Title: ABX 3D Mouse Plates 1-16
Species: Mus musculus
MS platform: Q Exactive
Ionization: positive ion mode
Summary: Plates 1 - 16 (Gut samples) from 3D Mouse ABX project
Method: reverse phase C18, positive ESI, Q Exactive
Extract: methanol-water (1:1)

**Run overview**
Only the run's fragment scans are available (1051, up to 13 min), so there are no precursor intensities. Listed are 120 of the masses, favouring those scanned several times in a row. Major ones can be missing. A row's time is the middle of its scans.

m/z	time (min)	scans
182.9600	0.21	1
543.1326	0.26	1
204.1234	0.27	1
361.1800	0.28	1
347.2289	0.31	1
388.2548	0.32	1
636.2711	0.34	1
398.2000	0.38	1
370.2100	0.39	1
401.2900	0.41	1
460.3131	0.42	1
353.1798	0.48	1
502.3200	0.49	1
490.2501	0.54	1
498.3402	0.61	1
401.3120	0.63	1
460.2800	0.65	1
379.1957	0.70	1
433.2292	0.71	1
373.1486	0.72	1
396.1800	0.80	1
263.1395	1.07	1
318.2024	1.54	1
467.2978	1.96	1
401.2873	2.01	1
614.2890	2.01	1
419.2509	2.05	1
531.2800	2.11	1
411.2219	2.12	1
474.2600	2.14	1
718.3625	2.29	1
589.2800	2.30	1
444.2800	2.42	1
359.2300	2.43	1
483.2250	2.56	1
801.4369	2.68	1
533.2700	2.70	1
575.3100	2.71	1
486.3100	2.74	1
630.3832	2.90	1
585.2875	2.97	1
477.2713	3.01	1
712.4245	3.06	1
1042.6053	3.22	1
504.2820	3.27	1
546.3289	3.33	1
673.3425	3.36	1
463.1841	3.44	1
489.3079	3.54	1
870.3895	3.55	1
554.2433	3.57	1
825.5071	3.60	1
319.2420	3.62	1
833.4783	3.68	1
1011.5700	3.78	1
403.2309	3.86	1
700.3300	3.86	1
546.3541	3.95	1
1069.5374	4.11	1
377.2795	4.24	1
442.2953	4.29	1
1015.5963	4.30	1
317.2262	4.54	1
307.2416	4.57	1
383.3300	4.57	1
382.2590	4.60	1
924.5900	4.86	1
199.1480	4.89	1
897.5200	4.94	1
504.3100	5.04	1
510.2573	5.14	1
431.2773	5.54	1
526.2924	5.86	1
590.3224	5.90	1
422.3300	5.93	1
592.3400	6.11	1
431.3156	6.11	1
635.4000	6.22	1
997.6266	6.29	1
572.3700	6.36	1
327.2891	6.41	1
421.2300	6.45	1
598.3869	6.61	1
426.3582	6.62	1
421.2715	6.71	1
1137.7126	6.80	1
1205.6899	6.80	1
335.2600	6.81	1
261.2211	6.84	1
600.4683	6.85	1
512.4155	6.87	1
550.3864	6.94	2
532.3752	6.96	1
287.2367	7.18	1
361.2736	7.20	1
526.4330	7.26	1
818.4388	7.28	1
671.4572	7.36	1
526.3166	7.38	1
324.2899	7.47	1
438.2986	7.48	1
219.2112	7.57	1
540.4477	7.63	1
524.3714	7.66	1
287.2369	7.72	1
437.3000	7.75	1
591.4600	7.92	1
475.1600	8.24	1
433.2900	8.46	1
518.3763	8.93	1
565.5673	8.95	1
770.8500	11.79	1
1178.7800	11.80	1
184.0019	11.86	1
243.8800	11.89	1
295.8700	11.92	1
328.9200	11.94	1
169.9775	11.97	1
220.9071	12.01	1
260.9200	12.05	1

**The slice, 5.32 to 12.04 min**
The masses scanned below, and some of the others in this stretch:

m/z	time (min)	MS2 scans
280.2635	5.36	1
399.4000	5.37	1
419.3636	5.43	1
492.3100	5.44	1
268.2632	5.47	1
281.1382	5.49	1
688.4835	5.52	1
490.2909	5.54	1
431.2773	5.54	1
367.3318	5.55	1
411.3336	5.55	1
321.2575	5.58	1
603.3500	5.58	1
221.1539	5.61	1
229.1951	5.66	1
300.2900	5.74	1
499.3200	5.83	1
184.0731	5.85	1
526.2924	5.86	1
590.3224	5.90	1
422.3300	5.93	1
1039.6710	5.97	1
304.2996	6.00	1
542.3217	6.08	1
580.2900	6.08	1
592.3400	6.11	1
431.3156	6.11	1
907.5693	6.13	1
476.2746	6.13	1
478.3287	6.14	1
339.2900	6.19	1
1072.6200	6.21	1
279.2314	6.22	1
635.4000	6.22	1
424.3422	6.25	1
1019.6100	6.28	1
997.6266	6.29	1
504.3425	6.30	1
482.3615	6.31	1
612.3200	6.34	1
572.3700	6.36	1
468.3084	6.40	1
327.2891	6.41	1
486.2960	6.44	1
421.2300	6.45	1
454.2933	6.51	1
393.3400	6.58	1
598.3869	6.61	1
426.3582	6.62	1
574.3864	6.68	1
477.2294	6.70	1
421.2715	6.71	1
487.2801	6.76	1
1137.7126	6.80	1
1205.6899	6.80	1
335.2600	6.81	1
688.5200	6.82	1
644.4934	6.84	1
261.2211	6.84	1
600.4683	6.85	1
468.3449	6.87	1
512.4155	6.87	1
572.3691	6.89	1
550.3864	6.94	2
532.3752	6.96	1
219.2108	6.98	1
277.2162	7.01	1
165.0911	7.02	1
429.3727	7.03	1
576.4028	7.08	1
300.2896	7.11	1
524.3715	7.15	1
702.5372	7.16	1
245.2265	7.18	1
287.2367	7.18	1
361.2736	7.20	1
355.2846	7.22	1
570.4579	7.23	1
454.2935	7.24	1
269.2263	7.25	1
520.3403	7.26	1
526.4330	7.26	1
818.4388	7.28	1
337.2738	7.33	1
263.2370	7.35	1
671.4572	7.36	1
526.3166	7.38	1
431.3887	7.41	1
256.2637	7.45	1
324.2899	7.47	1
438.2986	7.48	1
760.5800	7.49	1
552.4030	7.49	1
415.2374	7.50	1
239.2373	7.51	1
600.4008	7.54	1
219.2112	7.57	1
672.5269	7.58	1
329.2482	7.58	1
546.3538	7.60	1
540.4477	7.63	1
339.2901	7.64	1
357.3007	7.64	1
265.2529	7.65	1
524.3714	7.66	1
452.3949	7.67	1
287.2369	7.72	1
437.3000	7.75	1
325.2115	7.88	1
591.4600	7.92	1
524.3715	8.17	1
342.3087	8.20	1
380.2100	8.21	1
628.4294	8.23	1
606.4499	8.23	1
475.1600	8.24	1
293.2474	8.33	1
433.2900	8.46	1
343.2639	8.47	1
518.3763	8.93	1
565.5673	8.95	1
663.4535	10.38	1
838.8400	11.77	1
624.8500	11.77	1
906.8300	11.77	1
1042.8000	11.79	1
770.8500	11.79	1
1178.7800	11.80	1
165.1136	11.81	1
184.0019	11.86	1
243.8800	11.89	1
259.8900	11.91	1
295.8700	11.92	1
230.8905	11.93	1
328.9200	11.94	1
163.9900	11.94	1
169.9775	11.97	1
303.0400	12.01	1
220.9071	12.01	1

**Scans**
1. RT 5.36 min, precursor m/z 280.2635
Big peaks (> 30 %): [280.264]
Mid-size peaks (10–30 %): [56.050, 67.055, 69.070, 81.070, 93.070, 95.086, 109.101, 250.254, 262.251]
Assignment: The ion is C18H34NO+. Confidence 0.99.
Peak assignments:
56.050 = C3H6N+
67.055 = C5H7+
69.070 = C5H9+
81.070 = C6H9+
93.070 = C7H9+
95.086 = C7H11+
109.101 = C8H13+
250.254 = C17H32N+ loss of CH2O
280.264 = precursor

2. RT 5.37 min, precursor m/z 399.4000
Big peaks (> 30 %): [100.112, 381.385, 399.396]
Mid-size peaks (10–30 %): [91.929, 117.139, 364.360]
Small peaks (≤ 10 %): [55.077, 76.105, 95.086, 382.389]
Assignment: Low-mass fragments fit 117.139 C6H17N2+, 100.112 C6H14N+, 95.086 C7H11+.

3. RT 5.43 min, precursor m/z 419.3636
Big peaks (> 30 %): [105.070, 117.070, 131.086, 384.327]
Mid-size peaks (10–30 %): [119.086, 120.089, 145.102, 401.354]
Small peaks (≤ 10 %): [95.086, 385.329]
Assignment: C26H47N2O2+; most likely C26H46N2O2 as [M+H]+. No structure assigned. Confidence 0.83.
Peak assignments:
95.086 = C7H11+
105.070 = C8H9+
117.070 = C9H9+
119.086 = C9H11+
131.086 = C10H11+
145.102 = C11H13+
384.327 = C26H42NO+ loss of H2O + NH3
401.354 = C26H45N2O+ loss of H2O

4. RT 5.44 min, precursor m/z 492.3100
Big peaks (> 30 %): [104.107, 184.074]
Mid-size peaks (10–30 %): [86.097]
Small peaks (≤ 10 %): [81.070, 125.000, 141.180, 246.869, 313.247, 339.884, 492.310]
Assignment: Fragments are those of a lysophosphatidylcholine. Mass fits LPC 16:2, C24H46NO7P, as [M+H]+.
Peak assignments:
81.070 = C6H9+
86.097 = C5H12N+
104.107 = C5H14NO+
125.000 = C2H6O4P+
184.074 = C5H15NO4P+
492.310 = precursor

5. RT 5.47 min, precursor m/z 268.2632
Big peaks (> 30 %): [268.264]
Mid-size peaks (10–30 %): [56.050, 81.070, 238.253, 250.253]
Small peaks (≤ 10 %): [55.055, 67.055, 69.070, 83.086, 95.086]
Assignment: The ion is C17H34NO+. Confidence 1.00.
Peak assignments:
55.055 = C4H7+
56.050 = C3H6N+
67.055 = C5H7+
69.070 = C5H9+
81.070 = C6H9+
83.086 = C6H11+
95.086 = C7H11+
238.253 = C16H32N+ loss of CH2O
250.253 = C17H32N+ loss of H2O
268.264 = precursor

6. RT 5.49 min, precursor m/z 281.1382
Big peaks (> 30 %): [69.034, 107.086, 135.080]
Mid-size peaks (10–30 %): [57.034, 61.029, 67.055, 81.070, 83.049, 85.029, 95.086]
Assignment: The ion is C15H21O5+. Confidence 1.00.
Structure candidates for C15H22O6 [M+H-H2O]+, most likely first:
Cc1ccc(C2OC(CO)C(O)C(C(O)CO)O2)cc1C, p=27%
Cc1ccc(C2OCC(O)C(C(O)C(O)CO)O2)cc1C, p=9%
Cc1ccc(C2OCC(O)C(C(O)C(O)CO)O2)c(C)c1, p=7%
other, p=57%
Peak assignments:
57.034 = C3H5O+
61.029 = C2H5O2+
67.055 = C5H7+
69.034 = C4H5O+
81.070 = C6H9+
83.049 = C5H7O+
85.029 = C4H5O2+
95.086 = C7H11+
107.086 = C8H11+
135.080 = C9H11O+

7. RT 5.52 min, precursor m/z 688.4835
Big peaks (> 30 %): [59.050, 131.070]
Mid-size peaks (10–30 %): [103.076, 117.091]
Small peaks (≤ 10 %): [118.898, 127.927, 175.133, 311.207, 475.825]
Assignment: C33H70NO13+; most likely C33H66O13 as [M+NH4]+. No structure assigned. Confidence 0.96. Class: Organooxygen compounds.
Structure candidates for C33H66O13 [M+NH4]+, most likely first:
CC(O)COC(C)COC(C)COC(C)COC(C)COC(C)COC(C)COC(C)COC(C)COC(C)COC(C)C(=O)O (in silico), p=10%
CC(O)COC(C)COC(C)COC(C)COC(C)COC(C)COC(C)COC(C)COC(C)COC(C)COCCC(=O)O, p=8%
other, p=82%
Peak assignments:
59.050 = C3H7O+
103.076 = C5H11O2+
117.091 = C6H13O2+
131.070 = C6H11O3+
175.133 = C9H19O3+

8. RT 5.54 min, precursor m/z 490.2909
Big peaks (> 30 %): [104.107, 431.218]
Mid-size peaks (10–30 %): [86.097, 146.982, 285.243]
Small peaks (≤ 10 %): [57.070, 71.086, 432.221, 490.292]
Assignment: C22H46NO7P, seen as [M+Na]+: LPC 14:0. Class: lysophosphatidylcholine.
Peak assignments:
86.097 = C5H12N+
104.107 = C5H14NO+
146.982 = C2H5NaO4P+
285.243 = C17H33O3+
431.218 = C19H37NaO7P+ loss of C3H9N
490.292 = precursor

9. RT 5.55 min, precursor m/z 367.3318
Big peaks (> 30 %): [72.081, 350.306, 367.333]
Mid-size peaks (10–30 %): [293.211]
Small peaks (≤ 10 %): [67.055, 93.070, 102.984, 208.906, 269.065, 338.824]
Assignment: The ion is C22H43N2O2+. Confidence 0.99.
Peak assignments:
67.055 = C5H7+
72.081 = C4H10N+
93.070 = C7H9+
350.306 = C22H40NO2+ loss of NH3
367.333 = precursor

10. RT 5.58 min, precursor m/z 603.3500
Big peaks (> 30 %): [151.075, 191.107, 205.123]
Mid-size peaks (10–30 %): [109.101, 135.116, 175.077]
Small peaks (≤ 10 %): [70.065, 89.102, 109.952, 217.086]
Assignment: The ion is C34H51O9+. Confidence 0.92.
Peak assignments:
109.101 = C8H13+
135.116 = C10H15+
151.075 = C9H11O2+
191.107 = C12H15O2+
205.123 = C13H17O2+
217.086 = C13H13O3+

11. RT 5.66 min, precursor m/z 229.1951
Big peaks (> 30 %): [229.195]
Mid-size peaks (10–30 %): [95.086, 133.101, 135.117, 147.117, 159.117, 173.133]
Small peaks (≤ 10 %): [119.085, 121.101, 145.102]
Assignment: The ion is C17H25+. Confidence 0.99.
Peak assignments:
95.086 = C7H11+
119.085 = C9H11+
121.101 = C9H13+
133.101 = C10H13+ loss of C7H12
135.117 = C10H15+ loss of C7H10
145.102 = C11H13+ loss of C6H12
147.117 = C11H15+ loss of C6H10
159.117 = C12H15+ loss of C5H10
173.133 = C13H17+ loss of C4H8
229.195 = precursor

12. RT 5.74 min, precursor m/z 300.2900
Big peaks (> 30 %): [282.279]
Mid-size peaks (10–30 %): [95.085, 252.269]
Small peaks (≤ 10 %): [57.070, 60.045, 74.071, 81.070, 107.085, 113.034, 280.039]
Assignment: The ion is C18H38NO2+. Confidence 1.00.
Structure candidates for C18H37NO2 [M+H]+, most likely first:
3-dehydro-sphinganine, CCCCCCCCCCCCCCCC(=O)C(N)CO, p=5%
CCCCCCCCCCCC(O)CC(=O)NCC(C)C (in silico), p=3%
other, p=92%
Peak assignments:
57.070 = C4H9+
60.045 = C2H6NO+
81.070 = C6H9+
95.085 = C7H11+
107.085 = C8H11+
252.269 = C17H34N+ loss of CH4O2
282.279 = C18H36NO+ loss of H2O

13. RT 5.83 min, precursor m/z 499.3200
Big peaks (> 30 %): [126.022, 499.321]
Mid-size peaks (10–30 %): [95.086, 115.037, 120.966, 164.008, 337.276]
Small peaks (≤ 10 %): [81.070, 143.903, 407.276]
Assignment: Low-mass fragments fit 95.086 C7H11+, 81.070 C6H9+.

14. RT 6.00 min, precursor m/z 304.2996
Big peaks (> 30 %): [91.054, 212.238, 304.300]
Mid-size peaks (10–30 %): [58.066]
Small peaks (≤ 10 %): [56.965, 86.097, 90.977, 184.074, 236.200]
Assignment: The ion is C21H38N+. Confidence 1.00. Class: Benzene and substituted derivatives.
Peak assignments:
58.066 = C3H8N+
91.054 = C7H7+
212.238 = C14H30N+ loss of C7H8
304.300 = precursor

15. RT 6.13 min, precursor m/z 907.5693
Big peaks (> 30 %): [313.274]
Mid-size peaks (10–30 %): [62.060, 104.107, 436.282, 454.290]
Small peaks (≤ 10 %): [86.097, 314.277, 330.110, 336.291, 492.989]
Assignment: Low-mass fragments fit 104.107 C5H14NO+, 86.097 C5H12N+, 62.060 C2H8NO+.

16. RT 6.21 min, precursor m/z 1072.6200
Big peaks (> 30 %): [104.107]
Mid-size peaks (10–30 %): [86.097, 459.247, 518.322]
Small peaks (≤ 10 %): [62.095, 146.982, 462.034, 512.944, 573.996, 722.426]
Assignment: Low-mass fragments fit 104.107 C5H14NO+, 86.097 C5H12N+.

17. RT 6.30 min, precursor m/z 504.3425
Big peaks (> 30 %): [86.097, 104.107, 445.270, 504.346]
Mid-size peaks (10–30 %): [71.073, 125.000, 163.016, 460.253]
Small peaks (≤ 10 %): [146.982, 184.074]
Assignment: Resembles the [M+Na]+ spectrum of LPC O-18:0 (m/z 532.3737); the precursor differs by -C2H4. Likely C24H52NO6P, observed as [M+Na]+. Likely change: C2H4 fewer (chain two carbons shorter). Treat the relationship as a lead only.
Peak assignments:
86.097 = C5H12N+
104.107 = C5H14NO+
146.982 = C2H5NaO4P+
445.270 = C21H43NaO6P+ loss of C3H9N
504.346 = precursor

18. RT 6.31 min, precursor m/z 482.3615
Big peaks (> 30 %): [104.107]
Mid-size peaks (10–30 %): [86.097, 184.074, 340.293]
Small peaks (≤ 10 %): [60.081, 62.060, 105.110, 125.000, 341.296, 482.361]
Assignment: Comes out with scan 17, and the two masses fit one molecule, C24H52NO6P, as [M+Na]+ there and [M+H]+ here. [M+H]+ of LPC O-16:0, C24H52NO6P; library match, given at the level the spectrum supports. Belongs to ether lysophosphatidylcholine.
Peak assignments:
60.081 = C3H10N+
86.097 = C5H12N+
104.107 = C5H14NO+
125.000 = C2H6O4P+
184.074 = C5H15NO4P+
482.361 = precursor

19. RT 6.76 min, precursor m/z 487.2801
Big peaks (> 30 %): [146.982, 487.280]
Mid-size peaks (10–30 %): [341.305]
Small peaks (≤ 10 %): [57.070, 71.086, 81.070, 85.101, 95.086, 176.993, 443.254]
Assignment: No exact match. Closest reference: LPA 18:0 ([M+Na]+ 461.2639), shifted by +26.0157 (+C2H2). So [M+Na]+ of C23H45O7P. Treat the relationship as a lead only.
Peak assignments:
57.070 = C4H9+
71.086 = C5H11+
81.070 = C6H9+
85.101 = C6H13+
95.086 = C7H11+
146.982 = C2H5NaO4P+
176.993 = C3H7NaO5P+
341.305 = C21H41O3+
443.254 = C21H41NaO6P+ loss of C2H4O
487.280 = precursor

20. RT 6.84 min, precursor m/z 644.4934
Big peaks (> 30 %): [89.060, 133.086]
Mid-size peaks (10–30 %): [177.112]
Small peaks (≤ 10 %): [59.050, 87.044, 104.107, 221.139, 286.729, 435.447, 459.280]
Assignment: C32H70NO11+; most likely C32H66O11 as [M+NH4]+. No structure assigned. Confidence 0.88. Class: Organooxygen compounds.
Structure candidates for C32H66O11 [M+NH4]+, most likely first:
CCCCCCCCCCCCOCCOCCOCCOCCOCCOCCOCCOCCOCCOCCO, p=37%
CC(C)CC(C)CC(CC(C)C)OCCOCCOCCOCCOCCOCCOCCOCCOCCOCCO, p=6%
CCCCCCCCCCC(C)OCCOCCOCCOCCOCCOCCOCCOCCOCCOCCO (in silico), p=4%
other, p=53%
Peak assignments:
59.050 = C3H7O+
87.044 = C4H7O2+
89.060 = C4H9O2+
133.086 = C6H13O3+
177.112 = C8H17O4+
459.280 = C20H43O11+

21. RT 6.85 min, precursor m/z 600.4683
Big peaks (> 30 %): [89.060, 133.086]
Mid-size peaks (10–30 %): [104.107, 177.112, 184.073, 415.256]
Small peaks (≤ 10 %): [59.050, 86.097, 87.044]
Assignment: The ion is C30H66NO10+. Confidence 1.00. Class: Organooxygen compounds.
Peak assignments:
89.060 = C4H9O2+
133.086 = C6H13O3+
177.112 = C8H17O4+
415.256 = C18H39O10+

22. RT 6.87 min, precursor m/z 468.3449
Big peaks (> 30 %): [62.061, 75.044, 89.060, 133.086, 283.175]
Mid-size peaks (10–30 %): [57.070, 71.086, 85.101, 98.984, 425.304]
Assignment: The ion is C23H51NO6P+. Confidence 1.00. Class: Glycerophospholipids.
Peak assignments:
57.070 = C4H9+
62.061 = C2H8NO+
71.086 = C5H11+
75.044 = C3H7O2+
85.101 = C6H13+
98.984 = H4O4P+
425.304 = C21H46O6P+ loss of C2H5N

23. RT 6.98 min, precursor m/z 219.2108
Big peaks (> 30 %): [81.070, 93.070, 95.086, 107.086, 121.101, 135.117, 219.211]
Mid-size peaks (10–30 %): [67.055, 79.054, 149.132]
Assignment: The ion is C16H27+. May be an in-source fragment. Confidence 1.00.
Peak assignments:
67.055 = C5H7+
79.054 = C6H7+
81.070 = C6H9+
93.070 = C7H9+
95.086 = C7H11+
107.086 = C8H11+
121.101 = C9H13+ loss of C7H14
135.117 = C10H15+ loss of C6H12
149.132 = C11H17+ loss of C5H10
219.211 = precursor

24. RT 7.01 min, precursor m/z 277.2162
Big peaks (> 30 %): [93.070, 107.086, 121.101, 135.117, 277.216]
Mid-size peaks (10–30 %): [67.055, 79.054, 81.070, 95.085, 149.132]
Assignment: The ion is C18H29O2+. Confidence 1.00. Class: Fatty Acyls.
Peak assignments:
67.055 = C5H7+
79.054 = C6H7+
81.070 = C6H9+
93.070 = C7H9+
95.085 = C7H11+
107.086 = C8H11+
121.101 = C9H13+
135.117 = C10H15+
149.132 = C11H17+
277.216 = precursor

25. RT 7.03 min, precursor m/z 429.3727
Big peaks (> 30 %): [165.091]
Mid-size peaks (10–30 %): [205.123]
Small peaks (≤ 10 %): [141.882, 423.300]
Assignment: The ion is C29H49O2+. Confidence 0.98.
Peak assignments:
165.091 = C10H13O2+
205.123 = C13H17O2+

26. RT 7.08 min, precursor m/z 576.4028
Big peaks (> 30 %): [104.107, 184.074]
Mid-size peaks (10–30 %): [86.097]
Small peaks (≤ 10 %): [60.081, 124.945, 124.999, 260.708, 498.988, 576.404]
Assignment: Fragments are those of a lysophosphatidylcholine. Mass fits LPC 22:2, C30H58NO7P, as [M+H]+.
Peak assignments:
86.097 = C5H12N+
104.107 = C5H14NO+
184.074 = C5H15NO4P+
576.404 = precursor

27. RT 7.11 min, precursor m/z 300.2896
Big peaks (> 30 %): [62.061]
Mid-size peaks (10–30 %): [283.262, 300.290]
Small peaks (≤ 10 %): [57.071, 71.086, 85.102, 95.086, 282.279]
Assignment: Neutral formula C18H37NO2 ([M+H]+); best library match Palmitoylethanolamide, SMILES CCCCCCCCCCCCCCCC(=O)NCCO. In shorthand, NAE 16:0. Chain isomers are possible. Class: Organic acids and derivatives / Carboximidic acids and derivatives.
Peak assignments:
57.071 = C4H9+
62.061 = C2H8NO+
71.086 = C5H11+
85.102 = C6H13+
95.086 = C7H11+
282.279 = C18H36NO+ loss of H2O
300.290 = precursor

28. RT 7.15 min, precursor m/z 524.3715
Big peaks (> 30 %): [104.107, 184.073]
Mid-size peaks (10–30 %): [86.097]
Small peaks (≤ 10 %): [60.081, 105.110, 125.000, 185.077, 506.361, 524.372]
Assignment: Fragments are those of a lysophosphatidylcholine. Mass fits LPC 18:0, C26H54NO7P, as [M+H]+.
Peak assignments:
60.081 = C3H10N+
86.097 = C5H12N+
104.107 = C5H14NO+
125.000 = C2H6O4P+
184.073 = C5H15NO4P+
506.361 = C26H53NO6P+ loss of H2O
524.372 = precursor

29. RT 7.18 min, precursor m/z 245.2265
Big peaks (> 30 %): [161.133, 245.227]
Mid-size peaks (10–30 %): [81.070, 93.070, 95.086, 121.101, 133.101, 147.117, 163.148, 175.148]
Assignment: The ion is C18H29+. Confidence 1.00.
Peak assignments:
81.070 = C6H9+
93.070 = C7H9+
95.086 = C7H11+
121.101 = C9H13+
133.101 = C10H13+
147.117 = C11H15+ loss of C7H14
161.133 = C12H17+ loss of C6H12
163.148 = C12H19+ loss of C6H10
175.148 = C13H19+ loss of C5H10
245.227 = precursor

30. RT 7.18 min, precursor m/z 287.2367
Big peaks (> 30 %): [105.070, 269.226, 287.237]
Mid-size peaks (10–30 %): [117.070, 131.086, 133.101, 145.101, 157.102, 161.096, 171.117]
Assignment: The ion is C20H31O+. Confidence 1.00.
Peak assignments:
105.070 = C8H9+
117.070 = C9H9+
131.086 = C10H11+
133.101 = C10H13+
145.101 = C11H13+
157.102 = C12H13+
161.096 = C11H13O+
171.117 = C13H15+
269.226 = C20H29+ loss of H2O
287.237 = precursor

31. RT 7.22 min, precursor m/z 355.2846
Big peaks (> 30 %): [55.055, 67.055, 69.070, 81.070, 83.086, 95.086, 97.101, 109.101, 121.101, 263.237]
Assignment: C21H39O4+; most likely C21H38O4 as [M+H]+. No structure assigned. Confidence 0.95. Class: Fatty Acyls.
Peak assignments:
55.055 = C4H7+
67.055 = C5H7+
69.070 = C5H9+
81.070 = C6H9+
83.086 = C6H11+
95.086 = C7H11+
97.101 = C7H13+
109.101 = C8H13+
121.101 = C9H13+
263.237 = C18H31O+ loss of C3H8O3

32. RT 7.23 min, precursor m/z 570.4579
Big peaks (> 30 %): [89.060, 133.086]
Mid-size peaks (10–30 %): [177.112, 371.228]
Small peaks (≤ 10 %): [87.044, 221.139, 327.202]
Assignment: C29H64NO9+; most likely C29H60O9 as [M+NH4]+. No structure assigned. Confidence 0.96. Class: Organooxygen compounds.
Structure candidates for C29H60O9 [M+NH4]+, most likely first:
CCCCCCCCCCCC(C)OCCOCCOCCOCCOCCOCCOCCOCCO, p=26%
CCCCCCCCCCCCCOCCOCCOCCOCCOCCOCCOCCOCCO, p=14%
CCCCCCCCCCC(CC)OCCOCCOCCOCCOCCOCCOCCOCCO (in silico), p=4%
CCCCCCC(CCCCCC)OCCOCCOCCOCCOCCOCCOCCOCCO (in silico), p=3%
other, p=53%
Peak assignments:
89.060 = C4H9O2+
133.086 = C6H13O3+
177.112 = C8H17O4+
371.228 = C16H35O9+

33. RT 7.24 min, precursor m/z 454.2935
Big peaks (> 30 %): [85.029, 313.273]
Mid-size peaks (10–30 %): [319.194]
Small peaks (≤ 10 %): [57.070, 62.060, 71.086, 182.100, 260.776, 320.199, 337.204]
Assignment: Ion formula probably C21H45NO7P+. Confidence 0.72. Class: Glycerophospholipids.
Peak assignments:
57.070 = C4H9+
62.060 = C2H8NO+
71.086 = C5H11+
85.029 = C4H5O2+
313.273 = C19H37O3+
320.199 = C15H31NO4P+

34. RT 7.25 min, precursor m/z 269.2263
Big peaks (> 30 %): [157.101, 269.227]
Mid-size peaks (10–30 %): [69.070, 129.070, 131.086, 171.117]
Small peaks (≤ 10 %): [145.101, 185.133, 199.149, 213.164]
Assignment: The ion is C20H29+. Confidence 1.00.
Peak assignments:
69.070 = C5H9+
129.070 = C10H9+
131.086 = C10H11+
145.101 = C11H13+
157.101 = C12H13+
171.117 = C13H15+ loss of C7H14
185.133 = C14H17+ loss of C6H12
213.164 = C16H21+ loss of C4H8
269.227 = precursor

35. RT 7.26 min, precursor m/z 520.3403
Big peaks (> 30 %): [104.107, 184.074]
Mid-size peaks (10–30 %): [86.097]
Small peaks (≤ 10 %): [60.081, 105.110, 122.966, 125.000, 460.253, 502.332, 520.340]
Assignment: [M+H]+ of LPC 18:2, C26H50NO7P (rule-based lipid annotation).
Peak assignments:
86.097 = C5H12N+
104.107 = C5H14NO+
125.000 = C2H6O4P+
184.074 = C5H15NO4P+
520.340 = precursor

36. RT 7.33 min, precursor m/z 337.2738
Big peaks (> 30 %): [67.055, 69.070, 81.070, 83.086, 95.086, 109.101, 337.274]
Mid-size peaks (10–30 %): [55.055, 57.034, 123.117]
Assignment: The ion is C21H37O3+. Confidence 1.00.
Peak assignments:
55.055 = C4H7+
57.034 = C3H5O+
67.055 = C5H7+
69.070 = C5H9+
81.070 = C6H9+
83.086 = C6H11+
95.086 = C7H11+
109.101 = C8H13+
123.117 = C9H15+
337.274 = precursor

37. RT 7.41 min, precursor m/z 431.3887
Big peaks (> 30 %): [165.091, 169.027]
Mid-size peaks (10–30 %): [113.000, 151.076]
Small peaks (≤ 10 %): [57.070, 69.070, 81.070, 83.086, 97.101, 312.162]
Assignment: The ion is C29H51O2+. Confidence 1.00. Class: Prenol lipids.
Structure candidates for C29H50O2 [M+H]+, most likely first:
alpha-Tocopherol, Cc1c(C)c2c(c(C)c1O)CCC(C)(CCCC(C)CCCC(C)CCCC(C)C)O2, p=8%
CCc1c(O)cc(C)c2c1CCC(C)(CCCC(C)CCCC(C)CCCC(C)C)O2, p=4%
CC1=C(C)C(=O)C(CCC(C)(C)CCCC(C)CCCC(C)CCCC(C)C)=CC1=O (in silico), p=3%
other, p=85%
Peak assignments:
57.070 = C4H9+
69.070 = C5H9+
81.070 = C6H9+
83.086 = C6H11+
97.101 = C7H13+
151.076 = C9H11O2+
165.091 = C10H13O2+

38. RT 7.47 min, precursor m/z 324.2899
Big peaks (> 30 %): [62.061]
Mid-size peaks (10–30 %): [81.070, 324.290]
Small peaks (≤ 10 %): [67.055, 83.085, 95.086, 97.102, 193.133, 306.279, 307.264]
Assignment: Lipid NAE 18:2 (C20H37NO2, [M+H]+); chains and positions are not fixed. Confidence 0.92.
Peak assignments:
62.061 = C2H8NO+
67.055 = C5H7+
81.070 = C6H9+
95.086 = C7H11+
324.290 = precursor

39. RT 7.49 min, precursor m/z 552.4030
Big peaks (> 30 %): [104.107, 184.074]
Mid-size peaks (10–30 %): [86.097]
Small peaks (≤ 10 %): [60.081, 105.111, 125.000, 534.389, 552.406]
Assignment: Fragments are those of a lysophosphatidylcholine. Mass fits LPC 20:0, C28H58NO7P, as [M+H]+.
Peak assignments:
60.081 = C3H10N+
86.097 = C5H12N+
104.107 = C5H14NO+
125.000 = C2H6O4P+
184.074 = C5H15NO4P+
552.406 = precursor

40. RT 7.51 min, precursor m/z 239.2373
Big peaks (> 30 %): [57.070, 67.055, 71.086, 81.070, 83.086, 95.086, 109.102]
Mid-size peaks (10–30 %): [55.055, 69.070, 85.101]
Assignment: The ion is C16H31O+. Confidence 1.00. Class: Fatty Acyls.
Peak assignments:
55.055 = C4H7+
57.070 = C4H9+
67.055 = C5H7+
69.070 = C5H9+
71.086 = C5H11+
81.070 = C6H9+
83.086 = C6H11+
85.101 = C6H13+
95.086 = C7H11+
109.102 = C8H13+

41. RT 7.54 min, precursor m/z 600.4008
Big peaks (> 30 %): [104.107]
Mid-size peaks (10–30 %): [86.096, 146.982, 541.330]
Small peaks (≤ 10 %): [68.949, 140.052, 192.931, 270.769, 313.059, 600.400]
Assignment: C30H60NNaO7P+; most likely C30H60NO7P as [M+Na]+. No structure assigned. Confidence 0.98. Class: Glycerophospholipids.
Peak assignments:
86.096 = C5H12N+
104.107 = C5H14NO+
146.982 = C2H5NaO4P+
541.330 = C27H51NaO7P+ loss of C3H9N
600.400 = precursor

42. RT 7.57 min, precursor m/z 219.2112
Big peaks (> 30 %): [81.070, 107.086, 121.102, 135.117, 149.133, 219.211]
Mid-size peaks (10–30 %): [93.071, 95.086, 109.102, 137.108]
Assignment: The ion is C16H27+. Confidence 1.00.
Peak assignments:
81.070 = C6H9+
93.071 = C7H9+
95.086 = C7H11+
107.086 = C8H11+
109.102 = C8H13+
121.102 = C9H13+ loss of C7H14
135.117 = C10H15+ loss of C6H12
149.133 = C11H17+ loss of C5H10
219.211 = precursor

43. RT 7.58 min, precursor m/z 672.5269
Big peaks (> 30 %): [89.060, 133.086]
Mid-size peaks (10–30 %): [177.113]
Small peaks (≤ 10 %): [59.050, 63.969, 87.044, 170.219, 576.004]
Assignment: C34H74NO11+; most likely C34H70O11 as [M+NH4]+. No structure assigned. Confidence 0.90. Class: Organooxygen compounds.
Structure candidates for C34H70O11 [M+NH4]+, most likely first:
CCCCCCCCCCCCCCOCCOCCOCCOCCOCCOCCOCCOCCOCCOCCO, p=28%
CCCCCCCCCCCCC(C)OCCOCCOCCOCCOCCOCCOCCOCCOCCOCCO (in silico), p=5%
other, p=67%
Peak assignments:
59.050 = C3H7O+
87.044 = C4H7O2+
89.060 = C4H9O2+
133.086 = C6H13O3+
177.113 = C8H17O4+

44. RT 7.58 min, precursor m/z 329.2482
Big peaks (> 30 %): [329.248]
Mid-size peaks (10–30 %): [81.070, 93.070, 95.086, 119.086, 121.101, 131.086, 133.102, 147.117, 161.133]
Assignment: The ion is C22H33O2+. Confidence 1.00. Class: Fatty Acyls.
Peak assignments:
81.070 = C6H9+
93.070 = C7H9+
95.086 = C7H11+
119.086 = C9H11+
121.101 = C9H13+
131.086 = C10H11+
133.102 = C10H13+
147.117 = C11H15+
161.133 = C12H17+
329.248 = precursor

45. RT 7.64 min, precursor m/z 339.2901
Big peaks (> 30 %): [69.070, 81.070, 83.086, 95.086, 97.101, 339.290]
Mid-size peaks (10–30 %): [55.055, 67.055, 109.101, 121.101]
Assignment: The ion is C21H39O3+. Confidence 1.00. Class: Glycerolipids.
Peak assignments:
55.055 = C4H7+
67.055 = C5H7+
69.070 = C5H9+
81.070 = C6H9+
83.086 = C6H11+
95.086 = C7H11+
97.101 = C7H13+
109.101 = C8H13+
121.101 = C9H13+
339.290 = precursor

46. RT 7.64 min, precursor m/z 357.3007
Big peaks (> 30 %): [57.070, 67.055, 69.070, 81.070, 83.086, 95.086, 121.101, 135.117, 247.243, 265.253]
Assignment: A weak lead: MG 18:1, C21H40O4, [M+H]+. Confidence 0.51.
Peak assignments:
57.070 = C4H9+
67.055 = C5H7+
69.070 = C5H9+
81.070 = C6H9+
83.086 = C6H11+
95.086 = C7H11+
121.101 = C9H13+
135.117 = C10H15+
247.243 = C18H31+
265.253 = C18H33O+ loss of C3H8O3

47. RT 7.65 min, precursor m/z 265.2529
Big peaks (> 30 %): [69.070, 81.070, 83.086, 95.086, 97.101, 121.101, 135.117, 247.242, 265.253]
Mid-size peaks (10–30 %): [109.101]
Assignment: The ion is C18H33O+. Confidence 1.00. Class: Fatty Acyls.
Peak assignments:
69.070 = C5H9+
81.070 = C6H9+
83.086 = C6H11+
95.086 = C7H11+
97.101 = C7H13+
109.101 = C8H13+
121.101 = C9H13+
135.117 = C10H15+
247.242 = C18H31+ loss of H2O
265.253 = precursor

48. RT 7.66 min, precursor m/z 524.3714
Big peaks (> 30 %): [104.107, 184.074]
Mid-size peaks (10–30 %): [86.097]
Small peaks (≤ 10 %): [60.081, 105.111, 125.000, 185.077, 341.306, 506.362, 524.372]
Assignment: Lipid: LPC 18:0 (C26H54NO7P, [M+H]+).
Peak assignments:
60.081 = C3H10N+
86.097 = C5H12N+
104.107 = C5H14NO+
125.000 = C2H6O4P+
184.074 = C5H15NO4P+
506.362 = C26H53NO6P+ loss of H2O
524.372 = precursor

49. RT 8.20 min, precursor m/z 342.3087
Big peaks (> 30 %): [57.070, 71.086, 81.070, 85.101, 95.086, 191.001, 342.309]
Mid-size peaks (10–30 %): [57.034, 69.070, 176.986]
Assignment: Low-mass fragments fit 95.086 C7H11+, 85.101 C6H13+, 81.070 C6H9+, 71.086 C5H11+, 69.070 C5H9+, 57.070 C4H9+, 57.034 C3H5O+.

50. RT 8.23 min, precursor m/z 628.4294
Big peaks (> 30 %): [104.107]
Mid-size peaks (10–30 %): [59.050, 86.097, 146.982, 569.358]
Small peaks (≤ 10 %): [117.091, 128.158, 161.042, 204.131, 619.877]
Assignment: Likely the lipid LPC 24:1 (C32H64NO7P, [M+Na]+). Confidence 0.89.
Peak assignments:
59.050 = C3H7O+
86.097 = C5H12N+
104.107 = C5H14NO+
146.982 = C2H5NaO4P+
569.358 = C29H55NaO7P+ loss of C3H9N

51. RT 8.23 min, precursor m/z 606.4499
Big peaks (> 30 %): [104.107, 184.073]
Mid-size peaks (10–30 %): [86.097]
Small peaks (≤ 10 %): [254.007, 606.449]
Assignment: Comes out with scan 50, and the two masses fit one molecule, C32H64NO7P, as [M+Na]+ there and [M+H]+ here. A weak lead: LPC 24:1, C32H64NO7P, [M+H]+. Confidence 0.60.
Peak assignments:
86.097 = C5H12N+
104.107 = C5H14NO+
184.073 = C5H15NO4P+
606.449 = precursor

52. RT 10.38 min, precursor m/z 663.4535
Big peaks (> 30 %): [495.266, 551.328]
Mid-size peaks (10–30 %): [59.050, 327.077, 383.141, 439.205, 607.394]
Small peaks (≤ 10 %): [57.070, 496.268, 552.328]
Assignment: [M+H]+ of C42H63O4P. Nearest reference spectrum Tris(2,4-di-tert-butylphenyl)phosphate, CC(C)(C)c1ccc(OP(=O)(Oc2ccc(C(C)(C)C)cc2C(C)(C)C)Oc2ccc(C(C)(C)C)cc2C(C)(C)C)c(C(C)(C)C)c1; the fit is partial, so an isomer is as likely. (Organic phosphoric acids and derivatives).
Peak assignments:
383.141 = C22H24O4P+
439.205 = C26H32O4P+
495.266 = C30H40O4P+
551.328 = C34H48O4P+
607.394 = C38H56O4P+ loss of C4H8

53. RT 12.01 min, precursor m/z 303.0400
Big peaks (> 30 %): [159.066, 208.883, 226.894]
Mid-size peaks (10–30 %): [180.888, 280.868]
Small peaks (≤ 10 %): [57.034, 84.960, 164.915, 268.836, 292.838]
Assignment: Reads as inorganic or metal-containing ion. Confidence 0.80.

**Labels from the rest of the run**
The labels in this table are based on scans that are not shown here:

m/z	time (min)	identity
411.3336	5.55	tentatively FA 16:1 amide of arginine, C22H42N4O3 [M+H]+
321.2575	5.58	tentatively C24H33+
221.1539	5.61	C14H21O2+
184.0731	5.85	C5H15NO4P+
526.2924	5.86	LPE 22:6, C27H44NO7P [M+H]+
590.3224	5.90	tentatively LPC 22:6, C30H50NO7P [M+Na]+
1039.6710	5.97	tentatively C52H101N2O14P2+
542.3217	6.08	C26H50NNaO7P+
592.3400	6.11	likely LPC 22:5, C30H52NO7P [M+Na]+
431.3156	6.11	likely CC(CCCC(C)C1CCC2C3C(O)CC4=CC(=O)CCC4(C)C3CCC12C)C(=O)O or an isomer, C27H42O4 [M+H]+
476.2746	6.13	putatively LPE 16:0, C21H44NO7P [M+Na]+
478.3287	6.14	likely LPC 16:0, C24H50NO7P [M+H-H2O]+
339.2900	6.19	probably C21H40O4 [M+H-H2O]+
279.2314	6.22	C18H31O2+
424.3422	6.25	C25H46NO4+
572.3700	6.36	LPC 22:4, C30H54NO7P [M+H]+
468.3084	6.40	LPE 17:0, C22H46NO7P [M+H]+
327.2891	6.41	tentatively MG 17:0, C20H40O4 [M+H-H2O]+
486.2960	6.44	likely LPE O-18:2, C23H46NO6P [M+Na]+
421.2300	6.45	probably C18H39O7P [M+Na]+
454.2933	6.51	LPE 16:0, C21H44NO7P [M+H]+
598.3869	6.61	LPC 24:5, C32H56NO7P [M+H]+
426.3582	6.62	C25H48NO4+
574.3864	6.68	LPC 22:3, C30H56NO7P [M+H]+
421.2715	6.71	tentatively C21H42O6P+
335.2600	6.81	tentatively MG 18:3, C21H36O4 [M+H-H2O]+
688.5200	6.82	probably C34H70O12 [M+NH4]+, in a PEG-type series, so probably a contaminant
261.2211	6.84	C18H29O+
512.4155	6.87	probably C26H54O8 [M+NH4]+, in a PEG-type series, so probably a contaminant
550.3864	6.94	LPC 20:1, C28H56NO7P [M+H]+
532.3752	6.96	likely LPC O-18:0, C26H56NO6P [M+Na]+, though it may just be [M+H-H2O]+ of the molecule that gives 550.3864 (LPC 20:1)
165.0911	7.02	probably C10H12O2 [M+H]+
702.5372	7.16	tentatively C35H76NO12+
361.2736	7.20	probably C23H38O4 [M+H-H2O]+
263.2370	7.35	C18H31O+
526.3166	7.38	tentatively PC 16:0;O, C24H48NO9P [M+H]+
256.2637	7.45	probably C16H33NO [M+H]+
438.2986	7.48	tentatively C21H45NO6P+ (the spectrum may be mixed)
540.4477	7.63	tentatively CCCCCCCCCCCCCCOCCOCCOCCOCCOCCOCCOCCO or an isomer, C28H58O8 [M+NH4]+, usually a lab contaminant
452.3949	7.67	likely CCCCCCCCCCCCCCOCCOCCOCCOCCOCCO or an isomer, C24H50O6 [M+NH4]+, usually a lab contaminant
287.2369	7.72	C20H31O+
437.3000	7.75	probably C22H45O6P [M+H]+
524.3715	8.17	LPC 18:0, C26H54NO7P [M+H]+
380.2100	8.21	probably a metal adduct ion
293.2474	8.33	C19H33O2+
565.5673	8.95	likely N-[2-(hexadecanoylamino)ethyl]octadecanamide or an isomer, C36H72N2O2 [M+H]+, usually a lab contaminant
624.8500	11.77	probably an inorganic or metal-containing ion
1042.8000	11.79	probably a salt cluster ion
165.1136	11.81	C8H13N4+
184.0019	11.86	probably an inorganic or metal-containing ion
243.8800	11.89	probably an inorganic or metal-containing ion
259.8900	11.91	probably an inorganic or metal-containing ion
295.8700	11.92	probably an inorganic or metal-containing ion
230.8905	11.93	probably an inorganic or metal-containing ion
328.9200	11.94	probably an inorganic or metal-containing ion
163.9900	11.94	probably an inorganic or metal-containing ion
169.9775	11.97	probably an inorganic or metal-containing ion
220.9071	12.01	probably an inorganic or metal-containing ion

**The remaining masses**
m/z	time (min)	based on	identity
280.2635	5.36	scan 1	C18H34NO+
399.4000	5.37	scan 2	unknown
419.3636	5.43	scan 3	probably C26H46N2O2 [M+H]+
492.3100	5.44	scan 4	LPC 16:2, C24H46NO7P [M+H]+
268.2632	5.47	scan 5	C17H34NO+
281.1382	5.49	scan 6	C15H21O5+
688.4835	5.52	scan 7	probably C33H66O13 [M+NH4]+
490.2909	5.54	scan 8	putatively LPC 14:0, C22H46NO7P [M+Na]+
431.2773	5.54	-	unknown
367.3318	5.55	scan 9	C22H43N2O2+
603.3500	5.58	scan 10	C34H51O9+
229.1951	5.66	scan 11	C17H25+
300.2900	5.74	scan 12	C18H38NO2+
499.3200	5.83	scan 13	unknown
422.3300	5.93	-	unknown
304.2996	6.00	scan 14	C21H38N+
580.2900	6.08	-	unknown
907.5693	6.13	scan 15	unknown
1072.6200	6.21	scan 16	unknown
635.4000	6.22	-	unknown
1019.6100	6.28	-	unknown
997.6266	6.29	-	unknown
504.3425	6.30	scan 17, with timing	probably [M+Na]+ of the molecule that gives 482.3615 (putatively LPC O-16:0)
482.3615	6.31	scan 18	putatively LPC O-16:0, C24H52NO6P [M+H]+
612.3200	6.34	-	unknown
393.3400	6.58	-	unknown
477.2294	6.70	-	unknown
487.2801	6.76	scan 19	probably C23H45O7P [M+Na]+
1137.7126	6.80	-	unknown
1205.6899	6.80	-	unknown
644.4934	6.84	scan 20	probably C32H66O11 [M+NH4]+, in a PEG-type series, so probably a contaminant
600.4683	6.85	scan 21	C30H66NO10+, in a PEG-type series, so probably a contaminant
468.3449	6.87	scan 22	C23H51NO6P+
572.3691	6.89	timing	probably [M+Na]+ of the molecule that gives 550.3864 (LPC 20:1)
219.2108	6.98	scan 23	C16H27+
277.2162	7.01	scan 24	C18H29O2+
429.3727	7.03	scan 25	C29H49O2+
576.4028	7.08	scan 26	LPC 22:2, C30H58NO7P [M+H]+
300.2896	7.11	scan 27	putatively Palmitoylethanolamide or an isomer, C18H37NO2 [M+H]+
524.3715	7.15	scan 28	LPC 18:0, C26H54NO7P [M+H]+
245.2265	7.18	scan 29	C18H29+
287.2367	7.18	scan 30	C20H31O+
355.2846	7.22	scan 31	probably C21H38O4 [M+H]+
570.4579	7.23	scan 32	probably C29H60O9 [M+NH4]+
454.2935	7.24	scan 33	tentatively C21H45NO7P+
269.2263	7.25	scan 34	C20H29+
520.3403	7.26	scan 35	LPC 18:2, C26H50NO7P [M+H]+
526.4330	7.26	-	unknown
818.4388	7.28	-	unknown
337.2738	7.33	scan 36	C21H37O3+
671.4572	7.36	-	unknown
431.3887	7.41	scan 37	C29H51O2+
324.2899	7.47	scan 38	NAE 18:2, C20H37NO2 [M+H]+
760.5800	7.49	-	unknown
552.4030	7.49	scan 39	LPC 20:0, C28H58NO7P [M+H]+
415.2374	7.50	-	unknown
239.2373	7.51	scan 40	C16H31O+
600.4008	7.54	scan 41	probably C30H60NO7P [M+Na]+
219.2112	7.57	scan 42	C16H27+
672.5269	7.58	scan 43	probably C34H70O11 [M+NH4]+
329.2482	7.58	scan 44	C22H33O2+
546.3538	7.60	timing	probably [M+Na]+ of the molecule that gives 524.3714 (LPC 18:0)
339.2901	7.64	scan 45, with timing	probably [M+H-H2O]+ of the molecule that gives 357.3007 (tentatively MG 18:1)
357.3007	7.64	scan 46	tentatively MG 18:1, C21H40O4 [M+H]+
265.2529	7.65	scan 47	C18H33O+
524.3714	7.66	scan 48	LPC 18:0, C26H54NO7P [M+H]+
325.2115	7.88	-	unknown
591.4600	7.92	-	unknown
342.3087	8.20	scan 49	unknown
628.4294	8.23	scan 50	likely LPC 24:1, C32H64NO7P [M+Na]+
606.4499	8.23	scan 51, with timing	probably [M+H]+ of the molecule that gives 628.4294 (likely LPC 24:1)
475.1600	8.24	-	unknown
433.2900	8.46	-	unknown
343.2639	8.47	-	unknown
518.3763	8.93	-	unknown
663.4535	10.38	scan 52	tentatively Tris(2,4-di-tert-butylphenyl)phosphate or an isomer, C42H63O4P [M+H]+, usually a lab contaminant
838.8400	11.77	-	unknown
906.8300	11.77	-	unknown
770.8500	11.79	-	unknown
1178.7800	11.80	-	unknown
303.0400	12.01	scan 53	probably an inorganic or metal-containing ion

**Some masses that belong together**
- At 6.31 min, 2 masses probably come from one molecule, putatively LPC O-16:0 (C24H52NO6P): 482.3615 [M+H]+ and 504.3425 [M+Na]+.
- At 6.94 min, 2 masses probably come from one molecule, LPC 20:1 (C28H56NO7P): 550.3864 [M+H]+ and 572.3691 [M+Na]+.
- At 7.64 min, 2 masses probably come from one molecule, tentatively MG 18:1 (C21H40O4): 357.3007 [M+H]+ and 339.2901 [M+H-H2O]+.
- At 7.66 min, 2 masses probably come from one molecule, LPC 18:0 (C26H54NO7P): 524.3714 [M+H]+ and 546.3538 [M+Na]+.
- At 8.23 min, 2 masses probably come from one molecule, likely LPC 24:1 (C32H64NO7P): 628.4294 [M+Na]+ and 606.4499 [M+H]+.